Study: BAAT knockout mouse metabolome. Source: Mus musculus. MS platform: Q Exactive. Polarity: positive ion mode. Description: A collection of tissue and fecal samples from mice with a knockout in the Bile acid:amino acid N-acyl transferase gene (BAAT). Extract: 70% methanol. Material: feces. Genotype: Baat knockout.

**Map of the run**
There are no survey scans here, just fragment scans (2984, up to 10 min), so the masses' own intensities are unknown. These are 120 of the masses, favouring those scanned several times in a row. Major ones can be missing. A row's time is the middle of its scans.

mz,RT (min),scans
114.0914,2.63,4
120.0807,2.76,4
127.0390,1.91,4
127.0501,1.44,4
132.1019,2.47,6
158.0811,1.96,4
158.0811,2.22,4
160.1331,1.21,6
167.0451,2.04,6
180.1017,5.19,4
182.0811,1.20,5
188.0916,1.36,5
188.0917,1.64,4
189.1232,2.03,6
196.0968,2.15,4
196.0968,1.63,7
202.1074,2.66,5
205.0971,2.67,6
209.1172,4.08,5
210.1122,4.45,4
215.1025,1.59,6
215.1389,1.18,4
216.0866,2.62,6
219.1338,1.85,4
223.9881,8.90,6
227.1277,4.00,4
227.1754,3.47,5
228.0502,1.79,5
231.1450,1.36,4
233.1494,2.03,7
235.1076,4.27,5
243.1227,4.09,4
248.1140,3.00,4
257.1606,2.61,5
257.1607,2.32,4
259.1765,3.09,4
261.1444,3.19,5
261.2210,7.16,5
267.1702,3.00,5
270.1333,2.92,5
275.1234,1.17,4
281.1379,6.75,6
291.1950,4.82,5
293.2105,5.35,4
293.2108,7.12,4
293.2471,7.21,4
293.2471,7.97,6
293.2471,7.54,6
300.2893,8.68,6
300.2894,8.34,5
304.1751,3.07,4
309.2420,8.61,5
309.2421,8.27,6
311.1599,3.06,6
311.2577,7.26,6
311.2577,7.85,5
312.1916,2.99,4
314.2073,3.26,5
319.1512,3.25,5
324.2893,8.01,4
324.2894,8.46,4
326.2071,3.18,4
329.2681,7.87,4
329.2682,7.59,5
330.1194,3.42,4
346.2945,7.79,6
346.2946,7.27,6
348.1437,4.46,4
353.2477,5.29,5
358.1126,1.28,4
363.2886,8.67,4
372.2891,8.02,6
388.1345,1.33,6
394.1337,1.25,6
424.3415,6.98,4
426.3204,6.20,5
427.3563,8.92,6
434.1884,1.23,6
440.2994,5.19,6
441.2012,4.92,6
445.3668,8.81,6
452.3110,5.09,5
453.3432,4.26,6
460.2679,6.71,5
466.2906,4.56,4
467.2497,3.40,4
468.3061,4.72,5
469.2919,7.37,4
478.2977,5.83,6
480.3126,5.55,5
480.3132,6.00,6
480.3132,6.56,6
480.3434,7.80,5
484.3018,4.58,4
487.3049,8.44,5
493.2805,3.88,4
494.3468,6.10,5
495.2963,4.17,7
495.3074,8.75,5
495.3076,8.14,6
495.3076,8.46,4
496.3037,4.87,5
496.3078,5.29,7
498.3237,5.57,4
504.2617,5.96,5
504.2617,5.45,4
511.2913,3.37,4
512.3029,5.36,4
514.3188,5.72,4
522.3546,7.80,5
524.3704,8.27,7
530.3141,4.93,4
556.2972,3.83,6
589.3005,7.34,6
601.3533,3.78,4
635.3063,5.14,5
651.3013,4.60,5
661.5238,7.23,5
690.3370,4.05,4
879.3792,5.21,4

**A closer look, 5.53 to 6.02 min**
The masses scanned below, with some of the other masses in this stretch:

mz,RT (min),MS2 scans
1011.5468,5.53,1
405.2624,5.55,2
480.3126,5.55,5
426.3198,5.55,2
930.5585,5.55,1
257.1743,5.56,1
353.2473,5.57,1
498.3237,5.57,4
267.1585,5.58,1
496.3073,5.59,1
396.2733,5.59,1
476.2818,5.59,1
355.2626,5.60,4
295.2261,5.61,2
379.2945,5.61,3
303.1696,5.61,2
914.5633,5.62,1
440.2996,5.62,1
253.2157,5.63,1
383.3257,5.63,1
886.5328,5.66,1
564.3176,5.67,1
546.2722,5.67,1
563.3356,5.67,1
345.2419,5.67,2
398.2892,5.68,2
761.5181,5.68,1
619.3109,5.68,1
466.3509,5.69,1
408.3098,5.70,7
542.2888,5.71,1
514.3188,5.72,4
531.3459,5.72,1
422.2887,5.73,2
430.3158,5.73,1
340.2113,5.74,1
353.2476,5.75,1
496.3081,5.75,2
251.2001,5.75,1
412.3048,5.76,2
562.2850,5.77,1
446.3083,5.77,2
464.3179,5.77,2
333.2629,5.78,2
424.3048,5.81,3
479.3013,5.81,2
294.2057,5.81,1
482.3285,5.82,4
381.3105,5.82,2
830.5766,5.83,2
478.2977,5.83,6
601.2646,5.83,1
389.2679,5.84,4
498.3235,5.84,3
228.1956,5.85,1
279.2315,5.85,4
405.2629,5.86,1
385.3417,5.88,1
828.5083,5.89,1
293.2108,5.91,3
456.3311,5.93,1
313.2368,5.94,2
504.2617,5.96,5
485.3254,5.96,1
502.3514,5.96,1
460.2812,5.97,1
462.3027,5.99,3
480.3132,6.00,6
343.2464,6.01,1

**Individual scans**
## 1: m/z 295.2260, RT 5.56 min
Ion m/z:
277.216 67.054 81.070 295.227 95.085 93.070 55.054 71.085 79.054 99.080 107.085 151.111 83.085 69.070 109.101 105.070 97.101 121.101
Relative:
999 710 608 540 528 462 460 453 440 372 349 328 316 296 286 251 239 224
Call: Composition C18H31O3+; not identified further. Estimated probability 1.00.
Peak assignments: m/z 55.054 C4H7+; m/z 67.054 C5H7+; m/z 69.070 C5H9+; m/z 71.085 C5H11+; m/z 79.054 C6H7+; m/z 81.070 C6H9+; m/z 83.085 C6H11+; m/z 93.070 C7H9+; m/z 95.085 C7H11+; m/z 97.101 C7H13+; m/z 99.080 C6H11O+; m/z 105.070 C8H9+; m/z 107.085 C8H11+; m/z 109.101 C8H13+; m/z 151.111 C10H15O+; m/z 277.216 C18H29O2+; m/z 295.227 C18H31O3+ (precursor)

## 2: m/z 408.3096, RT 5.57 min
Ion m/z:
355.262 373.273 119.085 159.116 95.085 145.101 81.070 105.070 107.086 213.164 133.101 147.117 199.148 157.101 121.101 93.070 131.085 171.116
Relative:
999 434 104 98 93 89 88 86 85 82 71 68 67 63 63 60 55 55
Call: Composition C24H42NO4+; not identified further. Estimated probability 1.00. Class: Steroids and steroid derivatives.
Peak assignments: m/z 81.070 C6H9+; m/z 93.070 C7H9+; m/z 95.085 C7H11+; m/z 105.070 C8H9+; m/z 107.086 C8H11+; m/z 119.085 C9H11+; m/z 131.085 C10H11+; m/z 133.101 C10H13+; m/z 145.101 C11H13+; m/z 147.117 C11H15+; m/z 157.101 C12H13+; m/z 159.116 C12H15+; m/z 171.116 C13H15+; m/z 199.148 C15H19+; m/z 213.164 C16H21+; m/z 355.262 C24H35O2+; m/z 373.273 C24H37O3+

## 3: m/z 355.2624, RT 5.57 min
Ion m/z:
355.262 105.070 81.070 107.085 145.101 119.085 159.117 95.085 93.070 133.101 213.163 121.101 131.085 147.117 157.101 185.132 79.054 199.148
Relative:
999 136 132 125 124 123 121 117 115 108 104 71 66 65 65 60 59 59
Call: Composition C24H35O2+; not identified further. Estimated probability 1.00. Class: Steroids and steroid derivatives. Possibly formed in the source.
Peak assignments: m/z 79.054 C6H7+; m/z 81.070 C6H9+; m/z 93.070 C7H9+; m/z 95.085 C7H11+; m/z 105.070 C8H9+; m/z 107.085 C8H11+; m/z 119.085 C9H11+; m/z 131.085 C10H11+; m/z 133.101 C10H13+; m/z 145.101 C11H13+; m/z 147.117 C11H15+; m/z 157.101 C12H13+; m/z 159.117 C12H15+; m/z 185.132 C14H17+; m/z 199.148 C15H19+; m/z 213.163 C16H21+; m/z 355.262 C24H35O2+ (precursor)

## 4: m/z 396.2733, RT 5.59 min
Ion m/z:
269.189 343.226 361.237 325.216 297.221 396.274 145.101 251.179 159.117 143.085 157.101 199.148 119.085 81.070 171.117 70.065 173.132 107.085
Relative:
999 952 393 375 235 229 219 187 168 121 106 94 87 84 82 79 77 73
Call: Likely formula C22H34O5 ([M+NH4]+, ion C22H38NO5+). Estimated probability 0.97. Class: Steroids and steroid derivatives.
Structure candidates for C22H34O5 [M+NH4]+, most likely first: CC(C(=O)O)C1CCC2C3C(O)CC4CC(=O)CCC4(C)C3CC(O)C12C (in silico), p=14%; CC(C(=O)O)C1CCC2C3C(=O)CC4CC(O)CCC4(C)C3C(O)CC12C, p=12%; none of these, p=74%
Peak assignments: m/z 81.070 C6H9+; m/z 107.085 C8H11+; m/z 119.085 C9H11+; m/z 143.085 C11H11+; m/z 145.101 C11H13+; m/z 157.101 C12H13+; m/z 159.117 C12H15+; m/z 171.117 C13H15+; m/z 173.132 C13H17+; m/z 199.148 C15H19+; m/z 251.179 C19H23+; m/z 269.189 C19H25O+; m/z 297.221 C21H29O+; m/z 325.216 C22H29O2+; m/z 343.226 C22H31O3+; m/z 361.237 C22H33O4+; m/z 396.274 C22H38NO5+ (precursor)

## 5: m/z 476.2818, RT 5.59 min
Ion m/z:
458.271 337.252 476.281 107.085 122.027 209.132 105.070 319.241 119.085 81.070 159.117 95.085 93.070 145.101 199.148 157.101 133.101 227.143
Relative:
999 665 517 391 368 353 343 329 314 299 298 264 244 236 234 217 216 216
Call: Composition C27H42NO4S+; not identified further. Estimated probability 0.98. Class: Steroids and steroid derivatives.
Peak assignments: m/z 81.070 C6H9+; m/z 93.070 C7H9+; m/z 95.085 C7H11+; m/z 105.070 C8H9+; m/z 107.085 C8H11+; m/z 119.085 C9H11+; m/z 122.027 C3H8NO2S+; m/z 133.101 C10H13+; m/z 145.101 C11H13+; m/z 157.101 C12H13+; m/z 159.117 C12H15+; m/z 199.148 C15H19+; m/z 209.132 C16H17+; m/z 227.143 C16H19O+; m/z 319.241 C24H31+; m/z 337.252 C24H33O+; m/z 458.271 C27H40NO3S+; m/z 476.281 C27H42NO4S+ (precursor)

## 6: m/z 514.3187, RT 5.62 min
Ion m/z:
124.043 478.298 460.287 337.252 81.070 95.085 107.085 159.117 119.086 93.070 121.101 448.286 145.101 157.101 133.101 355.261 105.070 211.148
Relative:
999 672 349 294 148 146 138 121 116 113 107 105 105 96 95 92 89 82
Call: Likely formula C27H47NO6S ([M+H]+, ion C27H48NO6S+). Estimated probability 0.95. Class: Steroids and steroid derivatives.
Structure candidates for C27H47NO6S [M+H]+, most likely first: CC(CCC(=O)NCCS(C)(=O)=O)C1CCC2C3C(O)CC4CC(O)CCC4(C)C3CC(O)C12C, p=45%; CC(CCC(=O)NCCS(C)(=O)=O)C1CCC2C3C(O)C(O)C4CC(O)CCC4(C)C3CCC12C (in silico), p=4%; none of these, p=51%
Peak assignments: m/z 81.070 C6H9+; m/z 93.070 C7H9+; m/z 95.085 C7H11+; m/z 105.070 C8H9+; m/z 107.085 C8H11+; m/z 119.086 C9H11+; m/z 124.043 C3H10NO2S+; m/z 133.101 C10H13+; m/z 145.101 C11H13+; m/z 157.101 C12H13+; m/z 159.117 C12H15+; m/z 211.148 C16H19+; m/z 337.252 C24H33O+; m/z 355.261 C24H35O2+; m/z 448.286 C26H42NO3S+; m/z 460.287 C27H42NO3S+; m/z 478.298 C27H44NO4S+

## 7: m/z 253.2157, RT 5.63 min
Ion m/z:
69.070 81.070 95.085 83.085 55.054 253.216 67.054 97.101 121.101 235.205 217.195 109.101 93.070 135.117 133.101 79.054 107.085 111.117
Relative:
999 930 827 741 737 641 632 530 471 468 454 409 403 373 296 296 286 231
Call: Composition C16H29O2+; not identified further. Estimated probability 1.00. Class: Fatty Acyls.
Peak assignments: m/z 55.054 C4H7+; m/z 67.054 C5H7+; m/z 69.070 C5H9+; m/z 79.054 C6H7+; m/z 81.070 C6H9+; m/z 83.085 C6H11+; m/z 93.070 C7H9+; m/z 95.085 C7H11+; m/z 97.101 C7H13+; m/z 107.085 C8H11+; m/z 109.101 C8H13+; m/z 111.117 C8H15+; m/z 133.101 C10H13+; m/z 135.117 C10H15+; m/z 217.195 C16H25+; m/z 235.205 C16H27O+; m/z 253.216 C16H29O2+ (precursor)

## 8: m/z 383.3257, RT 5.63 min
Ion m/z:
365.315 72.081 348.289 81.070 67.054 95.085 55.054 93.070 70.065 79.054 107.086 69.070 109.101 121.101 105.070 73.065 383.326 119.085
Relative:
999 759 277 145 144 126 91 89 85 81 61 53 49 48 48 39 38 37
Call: Likely formula C22H42N2O3 ([M+H]+, ion C22H43N2O3+). Estimated probability 0.99.
Peak assignments: m/z 55.054 C4H7+; m/z 67.054 C5H7+; m/z 69.070 C5H9+; m/z 70.065 C4H8N+; m/z 72.081 C4H10N+; m/z 79.054 C6H7+; m/z 81.070 C6H9+; m/z 93.070 C7H9+; m/z 95.085 C7H11+; m/z 105.070 C8H9+; m/z 107.086 C8H11+; m/z 109.101 C8H13+; m/z 348.289 C22H38NO2+; m/z 365.315 C22H41N2O2+; m/z 383.326 C22H43N2O3+ (precursor)

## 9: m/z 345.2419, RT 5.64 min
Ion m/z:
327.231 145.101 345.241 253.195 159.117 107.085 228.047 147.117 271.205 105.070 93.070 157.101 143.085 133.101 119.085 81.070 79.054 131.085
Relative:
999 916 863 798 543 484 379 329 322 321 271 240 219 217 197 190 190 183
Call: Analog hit: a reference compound | CC1(C(=O)O)CCCC2(C)C1CCC13CC(CCC21)C1(CO)OC31 | [M+H-H2O]+ | delta +28.0313 | +C2H4. 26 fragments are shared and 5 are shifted. Ion formula C22H33O3+. The formula is firmer than the structure.
Peak assignments: m/z 79.054 C6H7+; m/z 81.070 C6H9+; m/z 93.070 C7H9+; m/z 105.070 C8H9+; m/z 107.085 C8H11+; m/z 119.085 C9H11+; m/z 131.085 C10H11+; m/z 133.101 C10H13+; m/z 143.085 C11H11+; m/z 145.101 C11H13+; m/z 147.117 C11H15+; m/z 157.101 C12H13+; m/z 159.117 C12H15+; m/z 253.195 C19H25+; m/z 271.205 C19H27O+; m/z 327.231 C22H31O2+; m/z 345.241 C22H33O3+ (precursor)

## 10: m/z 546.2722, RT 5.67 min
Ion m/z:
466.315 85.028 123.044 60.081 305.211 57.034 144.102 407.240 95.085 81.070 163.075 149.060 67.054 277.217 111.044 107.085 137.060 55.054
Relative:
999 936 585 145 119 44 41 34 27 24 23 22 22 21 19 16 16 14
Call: Likely formula C26H43NO9S ([M+H]+, ion C26H44NO9S+). Estimated probability 0.97.
Structure candidates for C26H43NO9S [M+H]+, most likely first: C[N+](C)(C)CC(CC(=O)[O-])OC(=O)CCCCCCCCCCCCc1cc(O)cc(OS(=O)(=O)O)c1 (in silico), p=22%; none of these, p=78%
Peak assignments: m/z 57.034 C3H5O+; m/z 60.081 C3H10N+; m/z 85.028 C4H5O2+; m/z 123.044 C7H7O2+; m/z 144.102 C7H14NO2+; m/z 305.211 C19H29O3+; m/z 466.315 C26H44NO6+

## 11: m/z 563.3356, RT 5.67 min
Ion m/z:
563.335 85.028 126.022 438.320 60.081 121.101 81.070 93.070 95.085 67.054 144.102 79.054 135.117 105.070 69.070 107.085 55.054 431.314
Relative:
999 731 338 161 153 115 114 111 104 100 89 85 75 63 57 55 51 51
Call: Likely formula C27H50N2O8S ([M+H]+, ion C27H51N2O8S+). Estimated probability 0.94.
Structure candidates for C27H50N2O8S [M+H]+, most likely first: C[N+](C)(C)CC(CC(=O)[O-])OC(=O)CCCCCCCC=CCCCCCCCC(=O)NCCS(=O)(=O)O (in silico), p=19%; none of these, p=81%
Peak assignments: m/z 55.054 C4H7+; m/z 60.081 C3H10N+; m/z 67.054 C5H7+; m/z 69.070 C5H9+; m/z 79.054 C6H7+; m/z 81.070 C6H9+; m/z 85.028 C4H5O2+; m/z 93.070 C7H9+; m/z 95.085 C7H11+; m/z 105.070 C8H9+; m/z 107.085 C8H11+; m/z 126.022 C2H8NO3S+; m/z 135.117 C10H15+; m/z 144.102 C7H14NO2+; m/z 438.320 C25H44NO5+; m/z 563.335 C27H51N2O8S+ (precursor)

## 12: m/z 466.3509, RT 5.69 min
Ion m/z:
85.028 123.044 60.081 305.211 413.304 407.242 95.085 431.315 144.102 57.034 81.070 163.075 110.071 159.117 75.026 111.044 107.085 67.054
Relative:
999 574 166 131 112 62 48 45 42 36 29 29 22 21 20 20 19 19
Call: Lipid: CAR 20:3;O (C27H47NO5, [M+H]+). The places of the oxygens and of any double bond are not determined.
Peak assignments: m/z 60.081 C3H10N+; m/z 85.028 C4H5O2+; m/z 95.085 C7H11+; m/z 123.044 C7H7O2+; m/z 144.102 C7H14NO2+; m/z 305.211 C19H29O3+; m/z 413.304 C27H41O3+; m/z 431.315 C27H43O4+

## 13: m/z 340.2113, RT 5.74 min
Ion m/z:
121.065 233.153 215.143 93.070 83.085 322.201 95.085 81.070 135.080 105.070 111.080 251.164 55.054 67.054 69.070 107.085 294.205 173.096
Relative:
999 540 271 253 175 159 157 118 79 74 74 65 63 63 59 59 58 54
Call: Composition C18H30NO5+; not identified further. Estimated probability 0.97.
Peak assignments: m/z 55.054 C4H7+; m/z 67.054 C5H7+; m/z 69.070 C5H9+; m/z 81.070 C6H9+; m/z 83.085 C6H11+; m/z 93.070 C7H9+; m/z 95.085 C7H11+; m/z 105.070 C8H9+; m/z 107.085 C8H11+; m/z 111.080 C7H11O+; m/z 121.065 C8H9O+; m/z 135.080 C9H11O+; m/z 173.096 C12H13O+; m/z 215.143 C15H19O+; m/z 233.153 C15H21O2+; m/z 251.164 C15H23O3+; m/z 294.205 C17H28NO3+; m/z 322.201 C18H28NO4+

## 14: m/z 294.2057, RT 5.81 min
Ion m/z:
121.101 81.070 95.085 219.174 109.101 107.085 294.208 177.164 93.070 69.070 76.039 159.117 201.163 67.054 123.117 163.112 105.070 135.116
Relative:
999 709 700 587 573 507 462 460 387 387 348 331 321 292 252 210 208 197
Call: Composition C17H28NO3+; not identified further. Estimated probability 0.99.
Peak assignments: m/z 67.054 C5H7+; m/z 69.070 C5H9+; m/z 76.039 C2H6NO2+; m/z 81.070 C6H9+; m/z 93.070 C7H9+; m/z 95.085 C7H11+; m/z 105.070 C8H9+; m/z 107.085 C8H11+; m/z 109.101 C8H13+; m/z 123.117 C9H15+; m/z 135.116 C10H15+; m/z 159.117 C12H15+; m/z 163.112 C11H15O+; m/z 177.164 C13H21+; m/z 201.163 C15H21+; m/z 219.174 C15H23O+; m/z 294.208 C17H28NO3+ (precursor)

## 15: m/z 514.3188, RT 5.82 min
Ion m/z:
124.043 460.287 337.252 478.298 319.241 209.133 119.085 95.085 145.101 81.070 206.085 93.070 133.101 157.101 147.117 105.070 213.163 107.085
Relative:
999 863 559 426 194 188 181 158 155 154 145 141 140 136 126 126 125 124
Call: Likely formula C27H47NO6S ([M+H]+, ion C27H48NO6S+). Estimated probability 0.96. Class: Steroids and steroid derivatives.
Structure candidates for C27H47NO6S [M+H]+, most likely first: CC(CCC(=O)NCCS(C)(=O)=O)C1CCC2C3C(O)CC4CC(O)CCC4(C)C3CC(O)C12C, p=45%; CC(CCC(=O)NCCS(C)(=O)=O)C1CCC2C3C(O)C(O)C4CC(O)CCC4(C)C3CCC12C (in silico), p=4%; none of these, p=51%
Peak assignments: m/z 81.070 C6H9+; m/z 93.070 C7H9+; m/z 95.085 C7H11+; m/z 105.070 C8H9+; m/z 107.085 C8H11+; m/z 119.085 C9H11+; m/z 124.043 C3H10NO2S+; m/z 133.101 C10H13+; m/z 145.101 C11H13+; m/z 147.117 C11H15+; m/z 157.101 C12H13+; m/z 206.085 C8H16NO3S+; m/z 209.133 C16H17+; m/z 213.163 C16H21+; m/z 319.241 C24H31+; m/z 337.252 C24H33O+; m/z 460.287 C27H42NO3S+; m/z 478.298 C27H44NO4S+

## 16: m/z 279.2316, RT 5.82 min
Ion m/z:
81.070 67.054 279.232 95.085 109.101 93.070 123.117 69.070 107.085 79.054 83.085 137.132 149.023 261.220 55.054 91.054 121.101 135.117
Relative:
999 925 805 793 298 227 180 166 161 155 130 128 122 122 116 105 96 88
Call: Composition C18H31O2+; not identified further. Estimated probability 1.00. Class: Fatty Acyls. Possibly formed in the source.
Peak assignments: m/z 55.054 C4H7+; m/z 67.054 C5H7+; m/z 69.070 C5H9+; m/z 79.054 C6H7+; m/z 81.070 C6H9+; m/z 83.085 C6H11+; m/z 91.054 C7H7+; m/z 93.070 C7H9+; m/z 95.085 C7H11+; m/z 107.085 C8H11+; m/z 109.101 C8H13+; m/z 123.117 C9H15+; m/z 135.117 C10H15+; m/z 137.132 C10H17+; m/z 261.220 C18H29O+; m/z 279.232 C18H31O2+ (precursor)

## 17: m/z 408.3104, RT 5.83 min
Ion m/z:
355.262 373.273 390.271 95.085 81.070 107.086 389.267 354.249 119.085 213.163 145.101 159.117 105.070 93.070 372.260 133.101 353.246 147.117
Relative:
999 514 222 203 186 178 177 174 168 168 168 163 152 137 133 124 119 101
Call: Likely formula C24H38O4 ([M+NH4]+, ion C24H42NO4+). Estimated probability 0.79. Class: Steroids and steroid derivatives.
Structure candidates for C24H38O4 [M+NH4]+, most likely first: 7alpha-hydroxy-3-oxo-5beta-cholan-24-oate, CC(CCC(=O)O)C1CCC2C3C(O)CC4CC(=O)CCC4(C)C3CCC12C, p=24%; 12alpha-hydroxy-3-oxo-5beta-cholan-24-oate, CC(CCC(=O)O)C1CCC2C3CCC4CC(=O)CCC4(C)C3CC(O)C12C, p=22%; CC(CCC(=O)O)C1CCC2C3CC(=O)C4CC(O)CCC4(C)C3CCC12C, p=11%; 1alpha-Hydroxy-3-oxo-5beta-cholan-24-oic Acid, CC(CCC(=O)O)C1CCC2C3CCC4CC(=O)CC(O)C4(C)C3CCC12C, p=4%; 7-Ketoisodeoxycholic acid, CC(CCC(=O)O)C1CCC2C3C(=O)CC4CCCCC4(C)C3CC(O)C12C, p=4%; none of these, p=35%
Peak assignments: m/z 81.070 C6H9+; m/z 93.070 C7H9+; m/z 95.085 C7H11+; m/z 105.070 C8H9+; m/z 107.086 C8H11+; m/z 119.085 C9H11+; m/z 133.101 C10H13+; m/z 145.101 C11H13+; m/z 147.117 C11H15+; m/z 159.117 C12H15+; m/z 213.163 C16H21+; m/z 355.262 C24H35O2+; m/z 373.273 C24H37O3+

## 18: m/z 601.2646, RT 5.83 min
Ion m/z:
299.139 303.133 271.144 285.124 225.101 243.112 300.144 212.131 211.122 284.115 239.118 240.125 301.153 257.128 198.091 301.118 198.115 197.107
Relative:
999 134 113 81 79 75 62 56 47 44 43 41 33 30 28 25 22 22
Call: Composition C33H37N4O7+; not identified further. Estimated probability 0.95. Class: Tetrapyrroles and derivatives.
Peak assignments: m/z 211.122 C14H15N2+; m/z 225.101 C14H13N2O+; m/z 239.118 C15H15N2O+; m/z 243.112 C14H15N2O2+; m/z 271.144 C16H19N2O2+; m/z 285.124 C16H17N2O3+; m/z 299.139 C17H19N2O3+; m/z 303.133 C16H19N2O4+

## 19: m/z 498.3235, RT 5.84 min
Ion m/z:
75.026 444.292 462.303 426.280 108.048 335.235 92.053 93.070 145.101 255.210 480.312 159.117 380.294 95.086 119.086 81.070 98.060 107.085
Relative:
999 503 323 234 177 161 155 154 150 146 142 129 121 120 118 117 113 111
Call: Likely formula C27H47NO5S ([M+H]+, ion C27H48NO5S+). Estimated probability 0.98. Class: Steroids and steroid derivatives.
Structure candidates for C27H47NO5S [M+H]+, most likely first: CSCCNC(=O)CCC(C)C1CCC2C3C(O)C(O)C4CC(O)CCC4(C)C3CC(O)C12C (in silico), p=12%; CSCCNC(=O)CCC(C)C1CCC2C3C(O)CC4(O)CC(O)CCC4(C)C3CC(O)C12C (in silico), p=4%; none of these, p=84%
Peak assignments: m/z 75.026 C3H7S+; m/z 81.070 C6H9+; m/z 92.053 C3H10NS+; m/z 93.070 C7H9+; m/z 95.086 C7H11+; m/z 98.060 C5H8NO+; m/z 107.085 C8H11+; m/z 108.048 C3H10NOS+; m/z 119.086 C9H11+; m/z 145.101 C11H13+; m/z 159.117 C12H15+; m/z 255.210 C19H27+; m/z 335.235 C24H31O+; m/z 380.294 C26H38NO+; m/z 426.280 C24H42O4S+•; m/z 444.292 C27H42NO2S+; m/z 462.303 C27H44NO3S+; m/z 480.312 C27H46NO4S+

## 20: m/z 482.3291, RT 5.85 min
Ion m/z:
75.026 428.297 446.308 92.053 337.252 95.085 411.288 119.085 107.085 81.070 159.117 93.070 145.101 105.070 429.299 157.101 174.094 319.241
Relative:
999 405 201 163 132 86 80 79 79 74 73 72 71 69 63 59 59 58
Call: Likely formula C27H47NO4S ([M+H]+, ion C27H48NO4S+). Estimated probability 0.98. Class: Steroids and steroid derivatives.
Structure candidates for C27H47NO4S [M+H]+, most likely first: CSCCNC(=O)CCC(C)C1CCC2C3C(O)CC4CC(O)CCC4(C)C3CC(O)C12C, p=45%; CSCCNC(=O)CCC(C)C1CCC2C3C(O)C(O)C4CC(O)CCC4(C)C3CCC12C, p=14%; CSCCNC(=O)CCC(C)C1C(O)CC2C3C(O)CC4CC(O)CCC4(C)C3CCC21C (in silico), p=3%; none of these, p=38%
Peak assignments: m/z 75.026 C3H7S+; m/z 81.070 C6H9+; m/z 92.053 C3H10NS+; m/z 93.070 C7H9+; m/z 95.085 C7H11+; m/z 105.070 C8H9+; m/z 107.085 C8H11+; m/z 119.085 C9H11+; m/z 145.101 C11H13+; m/z 157.101 C12H13+; m/z 159.117 C12H15+; m/z 174.094 C8H16NOS+; m/z 319.241 C24H31+; m/z 337.252 C24H33O+; m/z 428.297 C27H42NOS+; m/z 446.308 C27H44NO2S+

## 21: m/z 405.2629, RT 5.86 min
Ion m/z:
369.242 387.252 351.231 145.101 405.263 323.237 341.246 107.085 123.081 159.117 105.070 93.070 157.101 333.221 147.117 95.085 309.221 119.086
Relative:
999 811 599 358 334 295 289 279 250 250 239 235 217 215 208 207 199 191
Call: Likely formula C24H36O5 ([M+H]+, ion C24H37O5+). Estimated probability 0.82. Class: Steroids and steroid derivatives.
Structure candidates for C24H36O5 [M+H]+, most likely first: 12alpha-hydroxy-3,7-diketocholanic acid, CC(CCC(=O)O)C1CCC2C3C(=O)CC4CC(=O)CCC4(C)C3CC(O)C12C, p=15%; 3alpha,12alpha-Dihydroxy-6-oxo-5beta-chol-7-en-24-oic Acid, CC(CCC(=O)O)C1CCC2C3=CC(=O)C4CC(O)CCC4(C)C3CC(O)C21C, p=9%; 6,7-diketolithocholic acid, CC(CCC(=O)O)C1CCC2C3C(=O)C(=O)C4CC(O)CCC4(C)C3CCC12C, p=4%; 3alpha-Hydroxy-1,7-dioxo-5beta-cholan-24-oic Acid, CC(CCC(=O)O)C1CCC2C3C(=O)CC4CC(O)CC(=O)C4(C)C3CCC12C, p=4%; 2beta,3beta-Dihydroxy-6-oxo-5alpha-chol-7-en-24-oic acid, CC(CCC(=O)O)C1CCC2C3=CC(=O)C4CC(O)C(O)CC4(C)C3CCC21C, p=3%; none of these, p=65%
Peak assignments: m/z 93.070 C7H9+; m/z 95.085 C7H11+; m/z 105.070 C8H9+; m/z 107.085 C8H11+; m/z 119.086 C9H11+; m/z 123.081 C8H11O+; m/z 145.101 C11H13+; m/z 147.117 C11H15+; m/z 157.101 C12H13+; m/z 159.117 C12H15+; m/z 309.221 C22H29O+; m/z 323.237 C23H31O+; m/z 333.221 C24H29O+; m/z 341.246 C23H33O2+; m/z 351.231 C24H31O2+; m/z 369.242 C24H33O3+; m/z 387.252 C24H35O4+; m/z 405.263 C24H37O5+ (precursor)

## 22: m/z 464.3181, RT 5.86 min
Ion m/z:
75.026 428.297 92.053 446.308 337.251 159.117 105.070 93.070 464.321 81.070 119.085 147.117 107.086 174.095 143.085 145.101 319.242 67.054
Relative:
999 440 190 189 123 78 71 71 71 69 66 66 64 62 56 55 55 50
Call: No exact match. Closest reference: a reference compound, CSCCNC1CCC2(C)C(C1)CC(O)C1C2CC(O)C2(C)C(C(C)CCC(=O)O)CCC12 ([M+H]+ 482.3299), shifted by -18.0106 (-H2O). (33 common, 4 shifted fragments) That gives C27H46NO3S+. Likely change: water lost: an anhydro form, or an in-source dehydration ion of the same compound. The formula is firmer than the structure.
Peak assignments: m/z 67.054 C5H7+; m/z 75.026 C3H7S+; m/z 81.070 C6H9+; m/z 92.053 C3H10NS+; m/z 93.070 C7H9+; m/z 105.070 C8H9+; m/z 107.086 C8H11+; m/z 119.085 C9H11+; m/z 143.085 C11H11+; m/z 145.101 C11H13+; m/z 147.117 C11H15+; m/z 159.117 C12H15+; m/z 319.242 C24H31+; m/z 337.251 C24H33O+; m/z 428.297 C27H42NOS+; m/z 446.308 C27H44NO2S+; m/z 464.321 C27H46NO3S+ (precursor)

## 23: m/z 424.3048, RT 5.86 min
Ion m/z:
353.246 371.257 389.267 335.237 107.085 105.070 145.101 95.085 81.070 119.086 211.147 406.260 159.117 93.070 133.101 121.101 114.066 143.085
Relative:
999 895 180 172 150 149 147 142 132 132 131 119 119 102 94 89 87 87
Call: Composition C24H42NO5+; not identified further. Estimated probability 1.00. Class: Steroids and steroid derivatives.
Peak assignments: m/z 81.070 C6H9+; m/z 93.070 C7H9+; m/z 95.085 C7H11+; m/z 105.070 C8H9+; m/z 107.085 C8H11+; m/z 119.086 C9H11+; m/z 133.101 C10H13+; m/z 143.085 C11H11+; m/z 145.101 C11H13+; m/z 159.117 C12H15+; m/z 211.147 C16H19+; m/z 335.237 C24H31O+; m/z 353.246 C24H33O2+; m/z 371.257 C24H35O3+; m/z 389.267 C24H37O4+

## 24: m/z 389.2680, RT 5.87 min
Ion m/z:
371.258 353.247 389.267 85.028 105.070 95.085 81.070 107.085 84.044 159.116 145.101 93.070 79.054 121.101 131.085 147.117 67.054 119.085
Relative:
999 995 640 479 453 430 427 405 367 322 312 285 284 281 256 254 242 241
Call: Composition C24H37O4+; not identified further. Estimated probability 0.99. Class: Steroids and steroid derivatives.
Structure candidates for C24H36O4 [M+H]+, most likely first: CC1CC(O)CC2CCC3C(CCC4(C)C(C5=CC(=O)OC5)CCC34O)C12C, p=6%; C=C1C(=O)OCC1C1CCC2(O)C3CCC4CC(O)CCC4(C)C3CCC12C, p=5%; CC12CCC(O)CC1CCC1C2CCC2(C)C(C3C=CC(=O)OC3)CCC12O, p=4%; CC1OC(=O)C=C1C1CCC2(O)C3CCC4CC(O)CCC4(C)C3CCC12C, p=4%; none of these, p=81%
Peak assignments: m/z 67.054 C5H7+; m/z 79.054 C6H7+; m/z 81.070 C6H9+; m/z 85.028 C4H5O2+; m/z 93.070 C7H9+; m/z 95.085 C7H11+; m/z 105.070 C8H9+; m/z 107.085 C8H11+; m/z 119.085 C9H11+; m/z 131.085 C10H11+; m/z 145.101 C11H13+; m/z 147.117 C11H15+; m/z 159.116 C12H15+; m/z 353.247 C24H33O2+; m/z 371.258 C24H35O3+; m/z 389.267 C24H37O4+ (precursor)

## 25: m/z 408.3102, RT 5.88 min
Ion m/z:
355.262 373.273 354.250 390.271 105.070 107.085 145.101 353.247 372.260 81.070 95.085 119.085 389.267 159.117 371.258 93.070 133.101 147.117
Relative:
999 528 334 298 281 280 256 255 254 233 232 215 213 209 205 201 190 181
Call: Composition C24H42NO4+; not identified further. Estimated probability 1.00. Class: Steroids and steroid derivatives.
Structure candidates for C24H38O4 [M+NH4]+, most likely first: Apocholic acid, CC(CCC(=O)O)C1CCC2=C3CCC4CC(O)CCC4(C)C3CC(O)C21C, p=37%; 7alpha-hydroxy-3-oxo-5beta-cholan-24-oate, CC(CCC(=O)O)C1CCC2C3C(O)CC4CC(=O)CCC4(C)C3CCC12C, p=7%; none of these, p=56%
Peak assignments: m/z 81.070 C6H9+; m/z 93.070 C7H9+; m/z 95.085 C7H11+; m/z 105.070 C8H9+; m/z 107.085 C8H11+; m/z 119.085 C9H11+; m/z 133.101 C10H13+; m/z 145.101 C11H13+; m/z 147.117 C11H15+; m/z 159.117 C12H15+; m/z 355.262 C24H35O2+; m/z 373.273 C24H37O3+

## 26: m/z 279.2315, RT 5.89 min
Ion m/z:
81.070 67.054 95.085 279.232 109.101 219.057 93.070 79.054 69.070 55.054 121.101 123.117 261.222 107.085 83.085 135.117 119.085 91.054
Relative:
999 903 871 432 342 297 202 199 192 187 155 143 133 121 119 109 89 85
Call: Composition C18H31O2+; not identified further. Estimated probability 1.00. Class: Fatty Acyls. Possibly formed in the source.
Peak assignments: m/z 55.054 C4H7+; m/z 67.054 C5H7+; m/z 69.070 C5H9+; m/z 79.054 C6H7+; m/z 81.070 C6H9+; m/z 83.085 C6H11+; m/z 91.054 C7H7+; m/z 93.070 C7H9+; m/z 95.085 C7H11+; m/z 107.085 C8H11+; m/z 109.101 C8H13+; m/z 119.085 C9H11+; m/z 123.117 C9H15+; m/z 135.117 C10H15+; m/z 261.222 C18H29O+; m/z 279.232 C18H31O2+ (precursor)

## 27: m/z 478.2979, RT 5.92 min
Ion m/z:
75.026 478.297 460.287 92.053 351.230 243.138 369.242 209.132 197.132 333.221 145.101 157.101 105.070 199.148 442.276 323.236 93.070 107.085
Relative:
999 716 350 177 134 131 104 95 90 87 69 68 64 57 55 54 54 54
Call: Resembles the [M+H]+ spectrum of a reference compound (CSCCNC1CCC2(C)C(C1)CC(O)C1C2CC(O)C2(C)C(C(C)CCC(=O)O)CCC12, m/z 482.3299); the precursor differs by -H4. (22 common, 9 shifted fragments) Formula C27H43NO4S, [M+H]+. Most simply four fewer hydrogens (two more double bonds or rings), position undetermined. Treat the relationship as a lead only.
Peak assignments: m/z 75.026 C3H7S+; m/z 92.053 C3H10NS+; m/z 93.070 C7H9+; m/z 105.070 C8H9+; m/z 107.085 C8H11+; m/z 145.101 C11H13+; m/z 157.101 C12H13+; m/z 197.132 C15H17+; m/z 199.148 C15H19+; m/z 209.132 C16H17+; m/z 333.221 C24H29O+; m/z 351.230 C24H31O2+; m/z 442.276 C27H40NO2S+; m/z 460.287 C27H42NO3S+; m/z 478.297 C27H44NO4S+ (precursor)

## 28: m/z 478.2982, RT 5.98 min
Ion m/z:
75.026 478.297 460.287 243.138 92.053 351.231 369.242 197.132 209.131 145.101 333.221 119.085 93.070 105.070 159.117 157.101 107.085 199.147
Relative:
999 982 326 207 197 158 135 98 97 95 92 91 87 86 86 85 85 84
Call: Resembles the [M+H]+ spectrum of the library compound (CSCCNC1CCC2(C)C(C1)CC(O)C1C2CC(O)C2(C)C(C(C)CCC(=O)O)CCC12, m/z 482.3299); the precursor differs by -H4. 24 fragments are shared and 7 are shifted. So [M+H]+ of C27H43NO4S. The link is tentative.
Peak assignments: m/z 75.026 C3H7S+; m/z 92.053 C3H10NS+; m/z 93.070 C7H9+; m/z 105.070 C8H9+; m/z 107.085 C8H11+; m/z 119.085 C9H11+; m/z 145.101 C11H13+; m/z 157.101 C12H13+; m/z 159.117 C12H15+; m/z 197.132 C15H17+; m/z 199.147 C15H19+; m/z 333.221 C24H29O+; m/z 351.231 C24H31O2+; m/z 460.287 C27H42NO3S+; m/z 478.297 C27H44NO4S+ (precursor)

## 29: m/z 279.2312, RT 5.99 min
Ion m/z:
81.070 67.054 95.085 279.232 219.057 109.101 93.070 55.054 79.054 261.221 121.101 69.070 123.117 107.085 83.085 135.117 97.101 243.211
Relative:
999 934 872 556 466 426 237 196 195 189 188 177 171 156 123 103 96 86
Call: Composition C18H31O2+; not identified further. Estimated probability 1.00. Class: Fatty Acyls. Possibly formed in the source.
Peak assignments: m/z 55.054 C4H7+; m/z 67.054 C5H7+; m/z 69.070 C5H9+; m/z 79.054 C6H7+; m/z 81.070 C6H9+; m/z 83.085 C6H11+; m/z 93.070 C7H9+; m/z 95.085 C7H11+; m/z 97.101 C7H13+; m/z 107.085 C8H11+; m/z 109.101 C8H13+; m/z 123.117 C9H15+; m/z 135.117 C10H15+; m/z 243.211 C18H27+; m/z 261.221 C18H29O+; m/z 279.232 C18H31O2+ (precursor)

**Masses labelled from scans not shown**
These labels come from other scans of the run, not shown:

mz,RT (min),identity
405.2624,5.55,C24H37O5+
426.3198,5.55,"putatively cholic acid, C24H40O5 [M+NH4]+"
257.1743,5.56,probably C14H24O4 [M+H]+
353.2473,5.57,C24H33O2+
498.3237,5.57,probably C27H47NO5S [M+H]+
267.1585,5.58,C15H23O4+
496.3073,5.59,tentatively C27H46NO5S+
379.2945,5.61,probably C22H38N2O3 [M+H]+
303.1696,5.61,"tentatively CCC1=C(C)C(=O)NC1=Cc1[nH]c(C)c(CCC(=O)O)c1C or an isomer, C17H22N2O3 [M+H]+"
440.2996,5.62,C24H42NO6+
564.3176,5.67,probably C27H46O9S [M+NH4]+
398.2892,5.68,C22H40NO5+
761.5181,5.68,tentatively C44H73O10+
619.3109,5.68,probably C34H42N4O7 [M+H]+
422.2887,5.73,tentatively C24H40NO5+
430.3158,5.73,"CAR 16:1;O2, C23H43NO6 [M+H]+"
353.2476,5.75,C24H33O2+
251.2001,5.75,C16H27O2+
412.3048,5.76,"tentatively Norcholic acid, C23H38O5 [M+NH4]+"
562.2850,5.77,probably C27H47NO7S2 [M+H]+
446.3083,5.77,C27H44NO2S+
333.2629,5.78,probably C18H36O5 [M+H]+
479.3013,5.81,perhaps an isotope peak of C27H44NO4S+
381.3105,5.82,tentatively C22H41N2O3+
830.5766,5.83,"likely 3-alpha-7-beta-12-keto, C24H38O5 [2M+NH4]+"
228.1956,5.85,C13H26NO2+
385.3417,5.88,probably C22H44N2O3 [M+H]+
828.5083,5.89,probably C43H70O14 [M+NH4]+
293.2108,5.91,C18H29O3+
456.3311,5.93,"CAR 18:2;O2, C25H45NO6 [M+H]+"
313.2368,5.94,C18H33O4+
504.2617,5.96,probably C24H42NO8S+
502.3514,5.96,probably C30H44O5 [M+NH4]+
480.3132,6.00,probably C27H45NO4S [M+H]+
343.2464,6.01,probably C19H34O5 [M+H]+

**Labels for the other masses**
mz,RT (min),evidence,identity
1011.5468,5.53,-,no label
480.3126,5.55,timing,probably [M+H-H2O]+ of the molecule that gives 498.3237 (C27H47NO5S)
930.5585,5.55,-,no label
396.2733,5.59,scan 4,probably C22H34O5 [M+NH4]+
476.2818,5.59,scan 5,C27H42NO4S+
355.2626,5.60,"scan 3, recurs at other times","C24H35O2+ (perhaps background, or a peak's tail)"
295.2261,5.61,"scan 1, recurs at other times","C18H31O3+ (perhaps background, or a peak's tail)"
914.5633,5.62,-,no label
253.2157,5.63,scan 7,C16H29O2+
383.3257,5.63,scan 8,probably C22H42N2O3 [M+H]+
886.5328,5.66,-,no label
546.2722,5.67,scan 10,probably C26H43NO9S [M+H]+
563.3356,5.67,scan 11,probably C27H50N2O8S [M+H]+
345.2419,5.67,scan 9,C22H33O3+
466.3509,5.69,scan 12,"CAR 20:3;O, C27H47NO5 [M+H]+"
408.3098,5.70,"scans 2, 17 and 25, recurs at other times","probably C24H38O4 [M+NH4]+ (perhaps background, or a peak's tail)"
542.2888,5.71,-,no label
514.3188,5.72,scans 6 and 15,probably C27H47NO6S [M+H]+
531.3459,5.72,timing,probably [M+NH4]+ of the molecule that gives 514.3188 (C27H47NO6S)
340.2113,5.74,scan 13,C18H30NO5+
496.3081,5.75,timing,probably [M+H-H2O]+ of the molecule that gives 514.3188 (C27H47NO6S)
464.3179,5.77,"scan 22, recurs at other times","C27H46NO3S+ (perhaps background, or a peak's tail)"
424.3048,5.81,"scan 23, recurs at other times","C24H42NO5+ (perhaps background, or a peak's tail)"
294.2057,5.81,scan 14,C17H28NO3+
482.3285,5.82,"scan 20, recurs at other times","probably C27H47NO4S [M+H]+ (perhaps background, or a peak's tail)"
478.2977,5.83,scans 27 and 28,probably C27H43NO4S [M+H]+
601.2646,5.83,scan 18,C33H37N4O7+
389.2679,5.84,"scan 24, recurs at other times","C24H37O4+ (perhaps background, or a peak's tail)"
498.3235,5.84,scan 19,probably C27H47NO5S [M+H]+
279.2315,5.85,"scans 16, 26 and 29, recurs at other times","C18H31O2+ (perhaps background, or a peak's tail)"
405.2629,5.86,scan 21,probably C24H36O5 [M+H]+
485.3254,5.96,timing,probably [M+H]+ of the molecule that gives 502.3514 (C30H44O5)
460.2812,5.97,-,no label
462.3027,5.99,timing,probably [M+H-H2O]+ of the molecule that gives 480.3132 (C27H45NO4S)

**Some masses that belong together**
- At 5.57 min, 2 masses probably come from one molecule, C27H47NO5S: 498.3237 [M+H]+ and 480.3126 [M+H-H2O]+.
- At 5.72 min, 3 masses probably come from one molecule, C27H47NO6S: 514.3188 [M+H]+, 531.3459 [M+NH4]+ and 496.3081 [M+H-H2O]+.
- At 5.96 min, 2 masses probably come from one molecule, C30H44O5: 502.3514 [M+NH4]+ and 485.3254 [M+H]+.
- At 6.00 min, 2 masses probably come from one molecule, C27H45NO4S: 480.3132 [M+H]+ and 462.3027 [M+H-H2O]+.